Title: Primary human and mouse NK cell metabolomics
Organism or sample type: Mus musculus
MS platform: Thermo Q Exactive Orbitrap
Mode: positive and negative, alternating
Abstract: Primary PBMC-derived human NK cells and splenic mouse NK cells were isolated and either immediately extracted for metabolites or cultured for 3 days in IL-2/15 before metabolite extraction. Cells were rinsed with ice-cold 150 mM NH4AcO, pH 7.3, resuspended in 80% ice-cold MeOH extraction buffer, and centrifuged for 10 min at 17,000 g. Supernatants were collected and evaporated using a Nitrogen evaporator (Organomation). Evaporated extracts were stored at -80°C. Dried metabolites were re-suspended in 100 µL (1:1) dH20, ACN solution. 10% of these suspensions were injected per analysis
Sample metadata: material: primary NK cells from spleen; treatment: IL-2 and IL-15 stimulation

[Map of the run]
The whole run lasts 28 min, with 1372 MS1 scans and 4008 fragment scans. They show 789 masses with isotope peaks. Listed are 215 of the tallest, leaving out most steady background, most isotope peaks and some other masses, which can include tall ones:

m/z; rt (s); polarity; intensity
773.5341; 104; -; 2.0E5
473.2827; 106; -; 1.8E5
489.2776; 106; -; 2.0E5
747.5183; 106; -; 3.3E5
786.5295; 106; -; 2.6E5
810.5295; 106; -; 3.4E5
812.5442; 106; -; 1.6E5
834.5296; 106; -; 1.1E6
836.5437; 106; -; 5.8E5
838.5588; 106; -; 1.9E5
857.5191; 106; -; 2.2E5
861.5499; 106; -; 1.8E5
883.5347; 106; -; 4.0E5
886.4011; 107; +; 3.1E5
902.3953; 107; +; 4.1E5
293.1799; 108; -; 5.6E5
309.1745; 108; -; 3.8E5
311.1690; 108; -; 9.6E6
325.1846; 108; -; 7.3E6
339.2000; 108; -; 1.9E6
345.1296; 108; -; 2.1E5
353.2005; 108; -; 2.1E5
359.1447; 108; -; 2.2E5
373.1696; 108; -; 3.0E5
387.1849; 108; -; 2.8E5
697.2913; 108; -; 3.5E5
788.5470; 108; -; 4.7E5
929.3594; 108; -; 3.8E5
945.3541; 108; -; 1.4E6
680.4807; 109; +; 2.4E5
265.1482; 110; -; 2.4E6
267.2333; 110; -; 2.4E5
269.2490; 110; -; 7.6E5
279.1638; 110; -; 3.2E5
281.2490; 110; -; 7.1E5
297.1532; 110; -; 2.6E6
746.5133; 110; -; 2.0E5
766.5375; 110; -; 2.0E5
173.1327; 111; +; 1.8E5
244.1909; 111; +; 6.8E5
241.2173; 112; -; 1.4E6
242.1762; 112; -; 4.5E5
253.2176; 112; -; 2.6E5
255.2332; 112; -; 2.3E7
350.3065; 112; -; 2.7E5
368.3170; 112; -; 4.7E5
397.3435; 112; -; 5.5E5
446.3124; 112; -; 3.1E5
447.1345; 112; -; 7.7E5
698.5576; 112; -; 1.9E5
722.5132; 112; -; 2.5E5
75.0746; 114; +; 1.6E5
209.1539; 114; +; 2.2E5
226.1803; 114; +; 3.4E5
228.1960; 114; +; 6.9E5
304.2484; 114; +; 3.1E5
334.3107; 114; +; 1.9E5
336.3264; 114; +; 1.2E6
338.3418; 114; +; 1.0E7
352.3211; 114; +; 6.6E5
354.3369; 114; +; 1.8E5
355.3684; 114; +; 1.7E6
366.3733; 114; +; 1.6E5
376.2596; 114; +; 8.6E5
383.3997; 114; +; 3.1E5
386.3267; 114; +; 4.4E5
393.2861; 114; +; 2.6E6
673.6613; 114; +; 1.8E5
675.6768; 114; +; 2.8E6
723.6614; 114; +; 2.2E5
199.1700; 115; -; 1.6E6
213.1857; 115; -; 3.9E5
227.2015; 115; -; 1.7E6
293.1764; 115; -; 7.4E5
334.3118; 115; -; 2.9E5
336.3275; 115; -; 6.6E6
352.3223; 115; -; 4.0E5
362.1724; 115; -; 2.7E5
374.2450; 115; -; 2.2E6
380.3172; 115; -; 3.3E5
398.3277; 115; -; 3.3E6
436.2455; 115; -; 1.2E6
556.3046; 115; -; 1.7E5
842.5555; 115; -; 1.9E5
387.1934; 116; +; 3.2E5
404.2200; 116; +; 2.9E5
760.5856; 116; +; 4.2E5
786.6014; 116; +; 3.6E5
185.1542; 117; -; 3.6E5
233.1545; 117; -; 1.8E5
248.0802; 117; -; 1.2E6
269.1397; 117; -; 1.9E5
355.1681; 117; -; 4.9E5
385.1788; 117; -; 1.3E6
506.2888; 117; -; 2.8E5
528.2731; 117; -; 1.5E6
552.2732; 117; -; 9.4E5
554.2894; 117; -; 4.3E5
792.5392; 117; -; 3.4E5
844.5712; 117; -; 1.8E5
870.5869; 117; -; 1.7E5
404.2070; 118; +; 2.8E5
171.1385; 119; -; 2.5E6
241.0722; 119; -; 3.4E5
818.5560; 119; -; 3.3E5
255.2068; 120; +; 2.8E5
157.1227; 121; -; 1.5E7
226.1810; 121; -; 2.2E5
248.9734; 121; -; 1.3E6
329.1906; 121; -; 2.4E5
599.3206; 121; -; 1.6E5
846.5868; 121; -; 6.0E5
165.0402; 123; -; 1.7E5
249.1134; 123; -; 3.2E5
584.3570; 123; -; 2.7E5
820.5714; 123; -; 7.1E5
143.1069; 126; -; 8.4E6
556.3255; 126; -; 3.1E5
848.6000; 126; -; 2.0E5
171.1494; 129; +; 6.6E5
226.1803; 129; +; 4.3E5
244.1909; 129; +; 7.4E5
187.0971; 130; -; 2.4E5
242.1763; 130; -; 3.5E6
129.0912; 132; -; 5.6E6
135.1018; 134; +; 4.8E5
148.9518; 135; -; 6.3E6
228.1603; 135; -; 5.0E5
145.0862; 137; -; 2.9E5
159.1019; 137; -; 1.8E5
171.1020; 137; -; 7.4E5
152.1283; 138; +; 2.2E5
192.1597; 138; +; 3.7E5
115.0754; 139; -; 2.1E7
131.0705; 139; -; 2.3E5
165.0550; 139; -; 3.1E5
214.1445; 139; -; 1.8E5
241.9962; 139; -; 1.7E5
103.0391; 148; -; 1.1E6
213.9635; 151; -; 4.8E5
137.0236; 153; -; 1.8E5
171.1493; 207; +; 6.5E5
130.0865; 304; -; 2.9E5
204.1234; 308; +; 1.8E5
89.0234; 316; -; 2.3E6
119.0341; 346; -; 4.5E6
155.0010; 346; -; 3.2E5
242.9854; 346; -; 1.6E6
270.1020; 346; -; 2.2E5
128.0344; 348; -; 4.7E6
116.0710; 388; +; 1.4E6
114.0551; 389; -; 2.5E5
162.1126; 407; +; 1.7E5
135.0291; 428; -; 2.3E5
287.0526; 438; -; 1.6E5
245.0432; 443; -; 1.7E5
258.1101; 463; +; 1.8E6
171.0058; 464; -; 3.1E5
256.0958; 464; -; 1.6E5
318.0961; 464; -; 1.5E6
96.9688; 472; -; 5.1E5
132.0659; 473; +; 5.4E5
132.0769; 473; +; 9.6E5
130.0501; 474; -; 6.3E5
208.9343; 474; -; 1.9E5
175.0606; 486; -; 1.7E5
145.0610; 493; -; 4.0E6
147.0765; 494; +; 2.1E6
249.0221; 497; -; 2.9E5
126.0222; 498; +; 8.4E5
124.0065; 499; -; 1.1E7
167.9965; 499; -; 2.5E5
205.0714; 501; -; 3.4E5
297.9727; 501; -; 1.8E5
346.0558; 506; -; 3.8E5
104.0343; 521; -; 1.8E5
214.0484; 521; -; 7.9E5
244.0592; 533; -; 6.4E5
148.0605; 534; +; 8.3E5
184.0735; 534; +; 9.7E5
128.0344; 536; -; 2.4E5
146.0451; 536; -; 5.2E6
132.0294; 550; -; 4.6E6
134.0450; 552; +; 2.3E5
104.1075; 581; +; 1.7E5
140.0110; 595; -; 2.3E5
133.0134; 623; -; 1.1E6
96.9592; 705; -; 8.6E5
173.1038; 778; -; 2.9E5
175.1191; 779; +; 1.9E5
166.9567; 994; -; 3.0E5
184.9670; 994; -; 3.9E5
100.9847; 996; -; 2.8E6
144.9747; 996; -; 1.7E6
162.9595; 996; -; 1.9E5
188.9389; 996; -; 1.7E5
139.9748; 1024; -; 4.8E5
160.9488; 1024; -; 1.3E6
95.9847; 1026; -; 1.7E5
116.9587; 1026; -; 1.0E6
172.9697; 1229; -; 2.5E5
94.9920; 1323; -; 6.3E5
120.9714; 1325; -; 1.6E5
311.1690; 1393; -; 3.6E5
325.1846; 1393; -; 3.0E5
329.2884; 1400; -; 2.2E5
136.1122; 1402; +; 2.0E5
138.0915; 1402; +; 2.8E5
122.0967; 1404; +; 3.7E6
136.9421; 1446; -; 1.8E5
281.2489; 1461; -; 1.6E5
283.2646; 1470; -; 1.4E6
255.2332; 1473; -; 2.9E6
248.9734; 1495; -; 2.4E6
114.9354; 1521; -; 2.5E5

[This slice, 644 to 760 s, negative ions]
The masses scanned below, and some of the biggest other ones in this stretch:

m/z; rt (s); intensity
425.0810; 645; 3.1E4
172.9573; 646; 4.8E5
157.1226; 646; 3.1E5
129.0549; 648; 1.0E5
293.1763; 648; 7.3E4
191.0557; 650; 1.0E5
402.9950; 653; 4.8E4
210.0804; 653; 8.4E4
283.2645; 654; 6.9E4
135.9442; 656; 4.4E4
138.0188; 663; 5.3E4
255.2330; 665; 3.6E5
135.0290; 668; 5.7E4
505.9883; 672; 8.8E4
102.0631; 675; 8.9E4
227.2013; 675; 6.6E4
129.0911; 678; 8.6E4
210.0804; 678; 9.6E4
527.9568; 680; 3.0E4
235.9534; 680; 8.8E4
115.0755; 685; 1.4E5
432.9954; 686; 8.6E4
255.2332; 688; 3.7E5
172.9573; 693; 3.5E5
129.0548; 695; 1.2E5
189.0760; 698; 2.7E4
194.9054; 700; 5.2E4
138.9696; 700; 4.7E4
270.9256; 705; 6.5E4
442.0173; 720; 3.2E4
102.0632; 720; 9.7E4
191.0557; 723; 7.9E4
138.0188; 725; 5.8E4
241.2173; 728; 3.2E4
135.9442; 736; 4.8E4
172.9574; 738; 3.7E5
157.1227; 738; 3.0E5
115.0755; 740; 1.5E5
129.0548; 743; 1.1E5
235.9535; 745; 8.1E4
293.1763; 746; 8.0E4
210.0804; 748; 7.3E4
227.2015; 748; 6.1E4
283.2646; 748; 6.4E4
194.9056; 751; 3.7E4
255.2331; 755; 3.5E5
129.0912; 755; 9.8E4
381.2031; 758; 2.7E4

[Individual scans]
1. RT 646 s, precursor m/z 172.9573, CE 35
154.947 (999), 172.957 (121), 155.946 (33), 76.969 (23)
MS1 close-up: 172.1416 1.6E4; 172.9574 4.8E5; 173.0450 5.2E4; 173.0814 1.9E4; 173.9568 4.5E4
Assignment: Tentative formulas, best first: C5H2ClN2OS- 0.45; C7H3Cl2O- 0.28. Precursor loses H2O to 154.947.

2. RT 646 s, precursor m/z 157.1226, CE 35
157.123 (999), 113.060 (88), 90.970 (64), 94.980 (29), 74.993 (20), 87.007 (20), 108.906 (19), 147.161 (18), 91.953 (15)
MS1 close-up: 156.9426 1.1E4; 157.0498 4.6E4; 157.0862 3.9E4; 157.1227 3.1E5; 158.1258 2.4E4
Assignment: Ion formula probably C9H17O2-. This scan alone may not settle the call.

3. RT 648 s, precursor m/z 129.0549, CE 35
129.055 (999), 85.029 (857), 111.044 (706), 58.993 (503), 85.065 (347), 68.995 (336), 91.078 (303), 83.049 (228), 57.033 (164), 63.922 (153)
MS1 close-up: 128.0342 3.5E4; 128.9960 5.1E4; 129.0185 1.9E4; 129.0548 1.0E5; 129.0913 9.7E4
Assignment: Ion formula probably C6H9O3-. (p = 0.77) The spectrum may be mixed.
Peak formulas, by exact mass:
57.033: C3H5O-
83.049: C5H7O-
85.029: C4H5O2-
85.065: C5H9O-
111.044: C6H7O2-
129.055: C6H9O3- precursor

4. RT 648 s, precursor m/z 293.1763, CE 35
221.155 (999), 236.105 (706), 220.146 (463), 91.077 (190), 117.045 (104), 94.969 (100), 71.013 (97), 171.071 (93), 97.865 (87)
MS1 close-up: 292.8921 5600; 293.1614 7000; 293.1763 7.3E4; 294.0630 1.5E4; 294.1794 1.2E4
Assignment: Tentatively CC(C)(C)C1=CC(O)(CCC(=O)O)C=C(C(C)(C)C)C1=O or a related isomer (C17H26O4, [M-H]-). (p = 0.50).
Chance of each structure for C17H26O4 [M-H]-:
33% CC(C)(C)C1=CC(O)(CCC(=O)O)C=C(C(C)(C)C)C1=O
10% 2-(3,5-ditert-butyl-4-hydroxyphenoxy)propanoic acid, CC(Oc1cc(C(C)(C)C)c(O)c(C(C)(C)C)c1)C(=O)O
57% none of these
Peak formulas, by exact mass:
71.013: C3H3O2-
91.077: C4H11O2-
221.155: C14H21O2-

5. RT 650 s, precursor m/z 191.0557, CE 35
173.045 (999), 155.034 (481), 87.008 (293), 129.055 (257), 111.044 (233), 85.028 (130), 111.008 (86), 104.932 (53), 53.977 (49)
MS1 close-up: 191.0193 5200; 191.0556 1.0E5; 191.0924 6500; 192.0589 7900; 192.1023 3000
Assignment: Ion formula probably C7H11O6-. (p = 0.72).
Peak formulas, by exact mass:
85.028: C4H5O2-
87.008: C3H3O3-
111.008: C5H3O3-
111.044: C6H7O2-
129.055: C6H9O3-
155.034: C7H7O4-
173.045: C7H9O5-

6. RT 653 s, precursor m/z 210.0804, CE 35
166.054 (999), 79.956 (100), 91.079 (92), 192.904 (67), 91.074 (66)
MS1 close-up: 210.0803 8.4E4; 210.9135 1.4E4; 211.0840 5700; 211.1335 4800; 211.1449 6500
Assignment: Tentative formulas, best first: C7H16NO4S- 0.42.

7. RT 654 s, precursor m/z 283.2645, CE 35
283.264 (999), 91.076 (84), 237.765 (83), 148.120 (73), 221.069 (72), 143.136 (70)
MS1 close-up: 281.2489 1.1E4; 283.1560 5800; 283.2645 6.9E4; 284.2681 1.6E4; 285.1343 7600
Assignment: Ion formula probably C18H35O2-.

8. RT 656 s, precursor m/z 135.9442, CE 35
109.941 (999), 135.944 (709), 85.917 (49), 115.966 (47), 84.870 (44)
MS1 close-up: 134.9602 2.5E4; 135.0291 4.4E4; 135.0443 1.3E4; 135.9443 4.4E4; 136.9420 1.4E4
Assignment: Likely inorganic or metal-containing ion. (p = 0.65)

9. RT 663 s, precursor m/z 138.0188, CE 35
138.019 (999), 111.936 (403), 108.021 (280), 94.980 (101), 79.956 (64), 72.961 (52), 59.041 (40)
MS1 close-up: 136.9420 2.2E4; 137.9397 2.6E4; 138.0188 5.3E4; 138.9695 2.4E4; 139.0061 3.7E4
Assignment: Likely inorganic or metal-containing ion. (p = 0.80)

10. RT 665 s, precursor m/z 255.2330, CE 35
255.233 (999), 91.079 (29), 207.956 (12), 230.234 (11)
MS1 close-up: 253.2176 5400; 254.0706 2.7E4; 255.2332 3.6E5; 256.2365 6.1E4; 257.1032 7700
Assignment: Ion formula probably C16H31O2-.

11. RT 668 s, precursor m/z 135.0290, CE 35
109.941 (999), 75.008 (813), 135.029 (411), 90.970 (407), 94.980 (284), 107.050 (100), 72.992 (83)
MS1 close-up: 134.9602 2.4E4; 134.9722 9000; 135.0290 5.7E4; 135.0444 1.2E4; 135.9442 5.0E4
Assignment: Precursor loses C2H4O2 to 75.008. By mass alone: 75.008 C2H3O3-, 72.992 C2HO3-.

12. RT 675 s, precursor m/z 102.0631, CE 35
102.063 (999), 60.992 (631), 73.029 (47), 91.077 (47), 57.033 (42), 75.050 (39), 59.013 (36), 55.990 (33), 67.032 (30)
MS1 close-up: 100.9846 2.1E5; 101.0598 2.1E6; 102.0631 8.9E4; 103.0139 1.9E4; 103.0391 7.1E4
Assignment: Unassigned.

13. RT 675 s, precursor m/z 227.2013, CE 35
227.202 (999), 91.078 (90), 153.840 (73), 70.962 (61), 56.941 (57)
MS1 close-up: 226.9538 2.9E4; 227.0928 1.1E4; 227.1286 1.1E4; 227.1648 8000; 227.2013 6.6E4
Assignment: Ion formula probably C14H27O2-.

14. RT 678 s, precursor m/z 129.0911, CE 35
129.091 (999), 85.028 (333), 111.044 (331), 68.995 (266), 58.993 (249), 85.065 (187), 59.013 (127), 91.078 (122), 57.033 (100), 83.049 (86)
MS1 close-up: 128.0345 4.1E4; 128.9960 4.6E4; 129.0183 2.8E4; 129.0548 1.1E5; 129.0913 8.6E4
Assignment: Likely formula C7H14O2 ([M-H]-, ion C7H13O2-). (p = 0.98). Likely class: Fatty Acyls.
Chance of each structure for C7H14O2 [M-H]-:
19% 5-methylhexanoic acid, CC(C)CCCC(=O)O
13% CCC(C)CCC(=O)O
7% Heptanoate, CCCCCCC(=O)O
3% CCCC(C)CC(=O)O
3% 3,4-dimethyl valeric acid, CC(C)C(C)CC(=O)O
55% none of these
Peak formulas, by exact mass:
57.033: C3H5O-
59.013: C2H3O2-
83.049: C5H7O-
85.028: C4H5O2-
85.065: C5H9O-
91.078: C4H11O2-
129.091: C7H13O2- precursor

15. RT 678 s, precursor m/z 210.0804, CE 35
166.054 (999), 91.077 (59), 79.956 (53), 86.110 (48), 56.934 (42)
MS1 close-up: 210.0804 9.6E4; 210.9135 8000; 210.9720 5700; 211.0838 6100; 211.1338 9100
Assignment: Tentative formulas, best first: C7H16NO4S- 0.64. If right, neutral C7H17NO4S, [M-H]-. If C7H16NO4S-: assigned ions: 166.054 C5H12NO3S-, 91.077 C4H11O2-.

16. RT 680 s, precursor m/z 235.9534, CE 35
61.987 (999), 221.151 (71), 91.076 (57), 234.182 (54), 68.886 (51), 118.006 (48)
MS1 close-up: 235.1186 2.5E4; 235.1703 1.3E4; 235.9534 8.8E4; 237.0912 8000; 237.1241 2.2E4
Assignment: Tentative formulas, best first: C7H4Cl2NO4- 0.52.

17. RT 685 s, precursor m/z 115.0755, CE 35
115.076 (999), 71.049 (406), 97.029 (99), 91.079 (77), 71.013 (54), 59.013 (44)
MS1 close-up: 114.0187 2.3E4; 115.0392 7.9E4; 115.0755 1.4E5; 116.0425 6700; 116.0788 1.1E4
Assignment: Tentative formulas, best first: C6H11O2- 0.61. If right, neutral C6H12O2, [M-H]-. If C6H11O2-: fragment formulas: 71.049 C4H7O-, 71.013 C3H3O2-, 59.013 C2H3O2-. Precursor loses C4H8 to 59.013.

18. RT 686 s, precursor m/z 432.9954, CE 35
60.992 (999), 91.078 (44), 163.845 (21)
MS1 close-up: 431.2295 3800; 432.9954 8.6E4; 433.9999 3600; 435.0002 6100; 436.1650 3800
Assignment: Tentative formulas, best first: C11H15O14P2- 0.46.

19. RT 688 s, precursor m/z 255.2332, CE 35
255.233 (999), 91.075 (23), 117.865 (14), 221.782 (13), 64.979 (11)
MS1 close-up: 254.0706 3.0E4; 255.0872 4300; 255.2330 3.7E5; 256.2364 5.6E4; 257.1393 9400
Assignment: Ion formula probably C16H31O2-.

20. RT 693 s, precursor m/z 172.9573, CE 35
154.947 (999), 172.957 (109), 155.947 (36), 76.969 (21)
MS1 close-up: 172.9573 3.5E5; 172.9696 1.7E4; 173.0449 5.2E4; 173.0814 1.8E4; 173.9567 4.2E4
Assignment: Tentative formulas, best first: C5H2ClN2OS- 0.45; C7H3Cl2O- 0.21. Precursor loses H2O to 154.947.

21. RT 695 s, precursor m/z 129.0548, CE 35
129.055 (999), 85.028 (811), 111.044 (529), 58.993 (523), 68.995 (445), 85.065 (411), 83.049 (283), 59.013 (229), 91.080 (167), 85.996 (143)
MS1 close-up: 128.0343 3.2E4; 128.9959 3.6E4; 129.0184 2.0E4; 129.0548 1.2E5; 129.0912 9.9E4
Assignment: Ion formula probably C6H9O3-. (p = 0.77) The spectrum may be mixed.
Peak formulas, by exact mass:
59.013: C2H3O2-
83.049: C5H7O-
85.028: C4H5O2-
85.065: C5H9O-
111.044: C6H7O2-
129.055: C6H9O3- precursor

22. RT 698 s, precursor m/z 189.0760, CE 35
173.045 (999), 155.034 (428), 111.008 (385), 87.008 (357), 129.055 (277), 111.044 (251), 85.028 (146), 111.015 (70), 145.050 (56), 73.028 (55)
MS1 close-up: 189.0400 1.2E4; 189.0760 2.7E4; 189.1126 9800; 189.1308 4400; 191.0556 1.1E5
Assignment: Tentative formulas, best first: C8H13O5- 0.70. If C8H13O5-: assigned product ions: 173.045 C7H9O5-, 155.034 C7H7O4-, 145.050 C6H9O4-, 111.044 C6H7O2-, 111.008 C5H3O3-, 87.008 C3H3O3-, 85.028 C4H5O2-, 73.028 C3H5O2-. The spectrum may be mixed.

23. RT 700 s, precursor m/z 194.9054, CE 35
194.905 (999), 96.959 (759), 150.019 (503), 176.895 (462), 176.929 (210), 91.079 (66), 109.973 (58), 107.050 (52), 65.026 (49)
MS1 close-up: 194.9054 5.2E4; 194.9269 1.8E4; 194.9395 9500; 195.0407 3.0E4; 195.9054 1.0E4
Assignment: Likely inorganic or metal-containing ion. (p = 0.80) The spectrum may be mixed.

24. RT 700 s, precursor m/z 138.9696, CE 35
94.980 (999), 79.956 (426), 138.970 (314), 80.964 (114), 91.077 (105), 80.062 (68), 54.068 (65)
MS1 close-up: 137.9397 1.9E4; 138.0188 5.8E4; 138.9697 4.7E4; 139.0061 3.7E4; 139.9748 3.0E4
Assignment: Precursor loses CO2 to 94.980. The spectrum may be mixed.

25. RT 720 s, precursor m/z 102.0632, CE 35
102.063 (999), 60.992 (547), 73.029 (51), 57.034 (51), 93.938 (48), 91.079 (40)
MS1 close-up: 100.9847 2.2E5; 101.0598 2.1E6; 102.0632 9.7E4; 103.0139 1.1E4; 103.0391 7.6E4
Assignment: No confident match or formula.

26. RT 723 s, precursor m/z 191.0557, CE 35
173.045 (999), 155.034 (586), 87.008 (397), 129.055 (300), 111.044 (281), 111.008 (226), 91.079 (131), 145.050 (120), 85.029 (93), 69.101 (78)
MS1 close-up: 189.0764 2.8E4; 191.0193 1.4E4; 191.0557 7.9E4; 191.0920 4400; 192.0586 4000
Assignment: Ion formula probably C7H11O6-. (p = 0.72).
Peak formulas, by exact mass:
85.029: C4H5O2-
87.008: C3H3O3-
91.079: C4H11O2-
111.008: C5H3O3-
111.044: C6H7O2-
145.050: C6H9O4-
155.034: C7H7O4-
173.045: C7H9O5-

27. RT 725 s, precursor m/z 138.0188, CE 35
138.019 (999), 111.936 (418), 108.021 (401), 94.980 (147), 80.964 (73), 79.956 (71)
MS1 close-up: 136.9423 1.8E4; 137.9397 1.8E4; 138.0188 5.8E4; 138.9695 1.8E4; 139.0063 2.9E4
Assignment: Ion formula probably C6H4NO3-. The call may need more than this one scan.

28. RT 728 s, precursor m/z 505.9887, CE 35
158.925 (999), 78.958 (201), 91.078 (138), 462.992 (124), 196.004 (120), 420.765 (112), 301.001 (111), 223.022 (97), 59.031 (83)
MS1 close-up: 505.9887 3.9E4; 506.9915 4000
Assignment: Tentatively DGTP, Nc1nc(=O)c2ncn(C3CC(O)C(COP(=O)(O)OP(=O)(O)OP(=O)(O)O)O3)c2[nH]1 (C10H16N5O13P3, [M-H]-). Much of the strong signal is not assigned to this ion.

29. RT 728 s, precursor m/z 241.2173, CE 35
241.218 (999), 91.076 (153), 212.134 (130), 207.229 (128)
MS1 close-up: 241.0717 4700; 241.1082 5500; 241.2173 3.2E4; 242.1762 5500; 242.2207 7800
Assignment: Ion formula probably C15H29O2-.

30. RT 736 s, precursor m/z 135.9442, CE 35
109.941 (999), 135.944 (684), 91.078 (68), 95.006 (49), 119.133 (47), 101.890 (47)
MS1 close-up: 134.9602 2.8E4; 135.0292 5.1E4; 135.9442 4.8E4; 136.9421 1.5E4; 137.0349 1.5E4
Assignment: Likely inorganic or metal-containing ion. (p = 0.65)

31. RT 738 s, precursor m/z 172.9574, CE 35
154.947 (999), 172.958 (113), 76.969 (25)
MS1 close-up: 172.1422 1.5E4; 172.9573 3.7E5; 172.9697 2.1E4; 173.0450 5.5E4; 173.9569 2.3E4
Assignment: Likely inorganic or metal-containing ion. (p = 0.80)

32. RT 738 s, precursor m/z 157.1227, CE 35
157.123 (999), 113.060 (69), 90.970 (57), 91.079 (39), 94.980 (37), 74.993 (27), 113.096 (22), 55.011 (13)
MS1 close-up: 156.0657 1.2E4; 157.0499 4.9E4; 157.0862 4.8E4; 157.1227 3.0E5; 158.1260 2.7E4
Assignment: Ion formula probably C9H17O2-.

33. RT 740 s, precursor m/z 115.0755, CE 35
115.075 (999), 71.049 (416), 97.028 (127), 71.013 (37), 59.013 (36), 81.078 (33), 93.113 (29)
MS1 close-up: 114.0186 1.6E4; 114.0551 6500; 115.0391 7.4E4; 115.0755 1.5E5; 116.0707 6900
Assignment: By mass alone: 71.013 C3H3O2-, 59.013 C2H3O2-.

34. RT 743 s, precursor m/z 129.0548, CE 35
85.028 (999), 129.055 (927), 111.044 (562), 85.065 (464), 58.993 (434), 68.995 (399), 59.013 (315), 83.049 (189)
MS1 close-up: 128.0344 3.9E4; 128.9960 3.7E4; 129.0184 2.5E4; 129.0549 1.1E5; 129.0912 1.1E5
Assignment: Ion formula probably C6H9O3-. (p = 0.77) The spectrum may be mixed.
Peak formulas, by exact mass:
59.013: C2H3O2-
83.049: C5H7O-
85.028: C4H5O2-
85.065: C5H9O-
111.044: C6H7O2-
129.055: C6H9O3- precursor

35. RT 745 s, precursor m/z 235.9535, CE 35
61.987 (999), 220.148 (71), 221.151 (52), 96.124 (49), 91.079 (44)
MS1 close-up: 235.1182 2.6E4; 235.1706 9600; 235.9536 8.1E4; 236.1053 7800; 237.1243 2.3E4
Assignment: Tentative formulas, best first: C7H4Cl2NO4- 0.31.

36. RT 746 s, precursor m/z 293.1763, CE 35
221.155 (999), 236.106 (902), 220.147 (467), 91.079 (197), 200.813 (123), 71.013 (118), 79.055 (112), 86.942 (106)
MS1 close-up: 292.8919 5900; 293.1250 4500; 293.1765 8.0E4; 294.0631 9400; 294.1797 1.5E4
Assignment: Tentatively CC(C)(C)C1=CC(O)(CCC(=O)O)C=C(C(C)(C)C)C1=O or a related isomer (C17H26O4, [M-H]-). (p = 0.51).
Chance of each structure for C17H26O4 [M-H]-:
33% CC(C)(C)C1=CC(O)(CCC(=O)O)C=C(C(C)(C)C)C1=O
10% 2-(3,5-ditert-butyl-4-hydroxyphenoxy)propanoic acid, CC(Oc1cc(C(C)(C)C)c(O)c(C(C)(C)C)c1)C(=O)O
57% none of these
Peak formulas, by exact mass:
71.013: C3H3O2-
79.055: C6H7-
91.079: C4H11O2-
221.155: C14H21O2-

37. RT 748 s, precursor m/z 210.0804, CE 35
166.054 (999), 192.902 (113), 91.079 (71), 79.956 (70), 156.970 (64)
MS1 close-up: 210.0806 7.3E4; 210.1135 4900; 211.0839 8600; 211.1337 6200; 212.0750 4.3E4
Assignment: Tentative formulas, best first: C7H16NO4S- 0.33.

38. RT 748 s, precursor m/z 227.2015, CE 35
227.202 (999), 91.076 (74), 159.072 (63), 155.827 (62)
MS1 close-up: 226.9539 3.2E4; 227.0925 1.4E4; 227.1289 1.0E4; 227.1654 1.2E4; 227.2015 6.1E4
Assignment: Ion formula probably C14H27O2-. The spectrum may be mixed.

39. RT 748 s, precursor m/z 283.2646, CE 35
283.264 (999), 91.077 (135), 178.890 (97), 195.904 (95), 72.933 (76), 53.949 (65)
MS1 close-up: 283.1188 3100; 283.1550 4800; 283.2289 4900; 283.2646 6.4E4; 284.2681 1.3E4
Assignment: Ion formula probably C18H35O2-.

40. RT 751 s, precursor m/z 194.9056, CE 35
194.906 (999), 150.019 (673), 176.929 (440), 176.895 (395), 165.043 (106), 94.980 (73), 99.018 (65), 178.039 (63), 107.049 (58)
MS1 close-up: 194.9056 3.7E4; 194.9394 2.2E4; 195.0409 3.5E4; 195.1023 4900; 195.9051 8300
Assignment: Likely inorganic or metal-containing ion. This scan alone may not settle the call. (p = 0.78) The spectrum may be mixed.

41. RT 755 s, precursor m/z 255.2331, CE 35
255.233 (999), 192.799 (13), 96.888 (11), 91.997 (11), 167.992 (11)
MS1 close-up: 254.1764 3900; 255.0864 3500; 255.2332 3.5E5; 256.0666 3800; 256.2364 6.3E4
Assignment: Ion formula probably C16H31O2-.

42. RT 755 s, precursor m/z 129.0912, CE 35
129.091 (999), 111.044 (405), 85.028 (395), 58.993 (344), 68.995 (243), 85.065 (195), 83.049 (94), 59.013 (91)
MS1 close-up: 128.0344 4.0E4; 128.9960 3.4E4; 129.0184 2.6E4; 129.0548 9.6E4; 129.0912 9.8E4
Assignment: Likely formula C7H14O2 ([M-H]-, ion C7H13O2-). The spectrum may be mixed.

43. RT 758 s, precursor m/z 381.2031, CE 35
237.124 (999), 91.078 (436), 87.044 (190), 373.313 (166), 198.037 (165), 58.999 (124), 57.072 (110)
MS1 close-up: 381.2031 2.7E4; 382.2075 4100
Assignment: Tentative formulas, best first: C19H29N2O6- 0.39. By mass alone: 91.078 C4H11O2-, 87.044 C4H7O2-, 57.072 C4H9-.

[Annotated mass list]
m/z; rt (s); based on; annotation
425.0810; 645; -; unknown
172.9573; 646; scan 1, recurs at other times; unknown (perhaps background, or a peak's tail)
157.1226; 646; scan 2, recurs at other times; tentatively C9H17O2- (perhaps background, or a peak's tail)
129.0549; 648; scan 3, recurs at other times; tentatively C6H9O3- (the spectrum may be mixed) (perhaps background, or a peak's tail)
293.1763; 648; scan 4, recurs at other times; tentatively CC(C)(C)C1=CC(O)(CCC(=O)O)C=C(C(C)(C)C)C1=O or an isomer, C17H26O4 [M-H]-, usually a lab contaminant (perhaps background, or a peak's tail)
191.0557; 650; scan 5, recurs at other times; tentatively C7H11O6- (perhaps background, or a peak's tail)
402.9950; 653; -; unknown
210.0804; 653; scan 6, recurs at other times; unknown (perhaps background, or a peak's tail)
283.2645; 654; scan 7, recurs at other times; tentatively C18H35O2- (perhaps background, or a peak's tail)
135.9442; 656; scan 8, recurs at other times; probably an inorganic or metal-containing ion (perhaps background, or a peak's tail)
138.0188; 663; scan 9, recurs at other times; probably an inorganic or metal-containing ion (perhaps background, or a peak's tail)
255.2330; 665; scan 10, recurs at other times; tentatively C16H31O2- (perhaps background, or a peak's tail)
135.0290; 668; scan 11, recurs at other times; unknown (perhaps background, or a peak's tail)
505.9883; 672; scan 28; tentatively DGTP, C10H16N5O13P3 [M-H]- (the spectrum may be mixed)
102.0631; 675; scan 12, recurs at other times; unknown (perhaps background, or a peak's tail)
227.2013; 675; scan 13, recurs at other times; tentatively C14H27O2- (perhaps background, or a peak's tail)
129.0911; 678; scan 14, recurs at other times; probably C7H14O2 [M-H]- (perhaps background, or a peak's tail)
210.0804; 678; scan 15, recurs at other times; unknown (perhaps background, or a peak's tail)
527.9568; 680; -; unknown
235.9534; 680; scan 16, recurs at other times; unknown (perhaps background, or a peak's tail)
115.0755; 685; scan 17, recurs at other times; unknown (perhaps background, or a peak's tail)
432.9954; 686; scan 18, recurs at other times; unknown (perhaps background, or a peak's tail)
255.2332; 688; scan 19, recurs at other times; tentatively C16H31O2- (perhaps background, or a peak's tail)
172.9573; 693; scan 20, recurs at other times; unknown (perhaps background, or a peak's tail)
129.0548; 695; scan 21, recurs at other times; tentatively C6H9O3- (the spectrum may be mixed) (perhaps background, or a peak's tail)
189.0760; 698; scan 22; unknown
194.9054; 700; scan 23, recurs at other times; probably an inorganic or metal-containing ion (perhaps background, or a peak's tail)
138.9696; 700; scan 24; unknown
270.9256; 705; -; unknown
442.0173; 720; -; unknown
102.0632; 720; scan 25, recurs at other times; unknown (perhaps background, or a peak's tail)
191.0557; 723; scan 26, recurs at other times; tentatively C7H11O6- (perhaps background, or a peak's tail)
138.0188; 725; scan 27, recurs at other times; tentatively C6H4NO3- (perhaps background, or a peak's tail)
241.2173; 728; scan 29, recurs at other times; tentatively C15H29O2- (perhaps background, or a peak's tail)
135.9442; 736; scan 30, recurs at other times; probably an inorganic or metal-containing ion (perhaps background, or a peak's tail)
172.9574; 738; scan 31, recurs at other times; probably an inorganic or metal-containing ion (perhaps background, or a peak's tail)
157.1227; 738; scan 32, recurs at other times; tentatively C9H17O2- (perhaps background, or a peak's tail)
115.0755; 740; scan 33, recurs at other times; unknown (perhaps background, or a peak's tail)
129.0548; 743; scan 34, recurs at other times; tentatively C6H9O3- (the spectrum may be mixed) (perhaps background, or a peak's tail)
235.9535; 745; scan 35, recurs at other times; unknown (perhaps background, or a peak's tail)
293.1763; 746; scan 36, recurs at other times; tentatively CC(C)(C)C1=CC(O)(CCC(=O)O)C=C(C(C)(C)C)C1=O or an isomer, C17H26O4 [M-H]-, usually a lab contaminant (perhaps background, or a peak's tail)
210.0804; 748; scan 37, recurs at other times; unknown (perhaps background, or a peak's tail)
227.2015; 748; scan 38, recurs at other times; tentatively C14H27O2- (the spectrum may be mixed) (perhaps background, or a peak's tail)
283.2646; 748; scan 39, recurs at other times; tentatively C18H35O2- (perhaps background, or a peak's tail)
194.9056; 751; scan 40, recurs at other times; probably an inorganic or metal-containing ion (perhaps background, or a peak's tail)
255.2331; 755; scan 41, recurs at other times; tentatively C16H31O2- (perhaps background, or a peak's tail)
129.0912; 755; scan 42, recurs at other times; probably C7H14O2 [M-H]- (the spectrum may be mixed) (perhaps background, or a peak's tail)
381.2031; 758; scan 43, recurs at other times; unknown (perhaps background, or a peak's tail)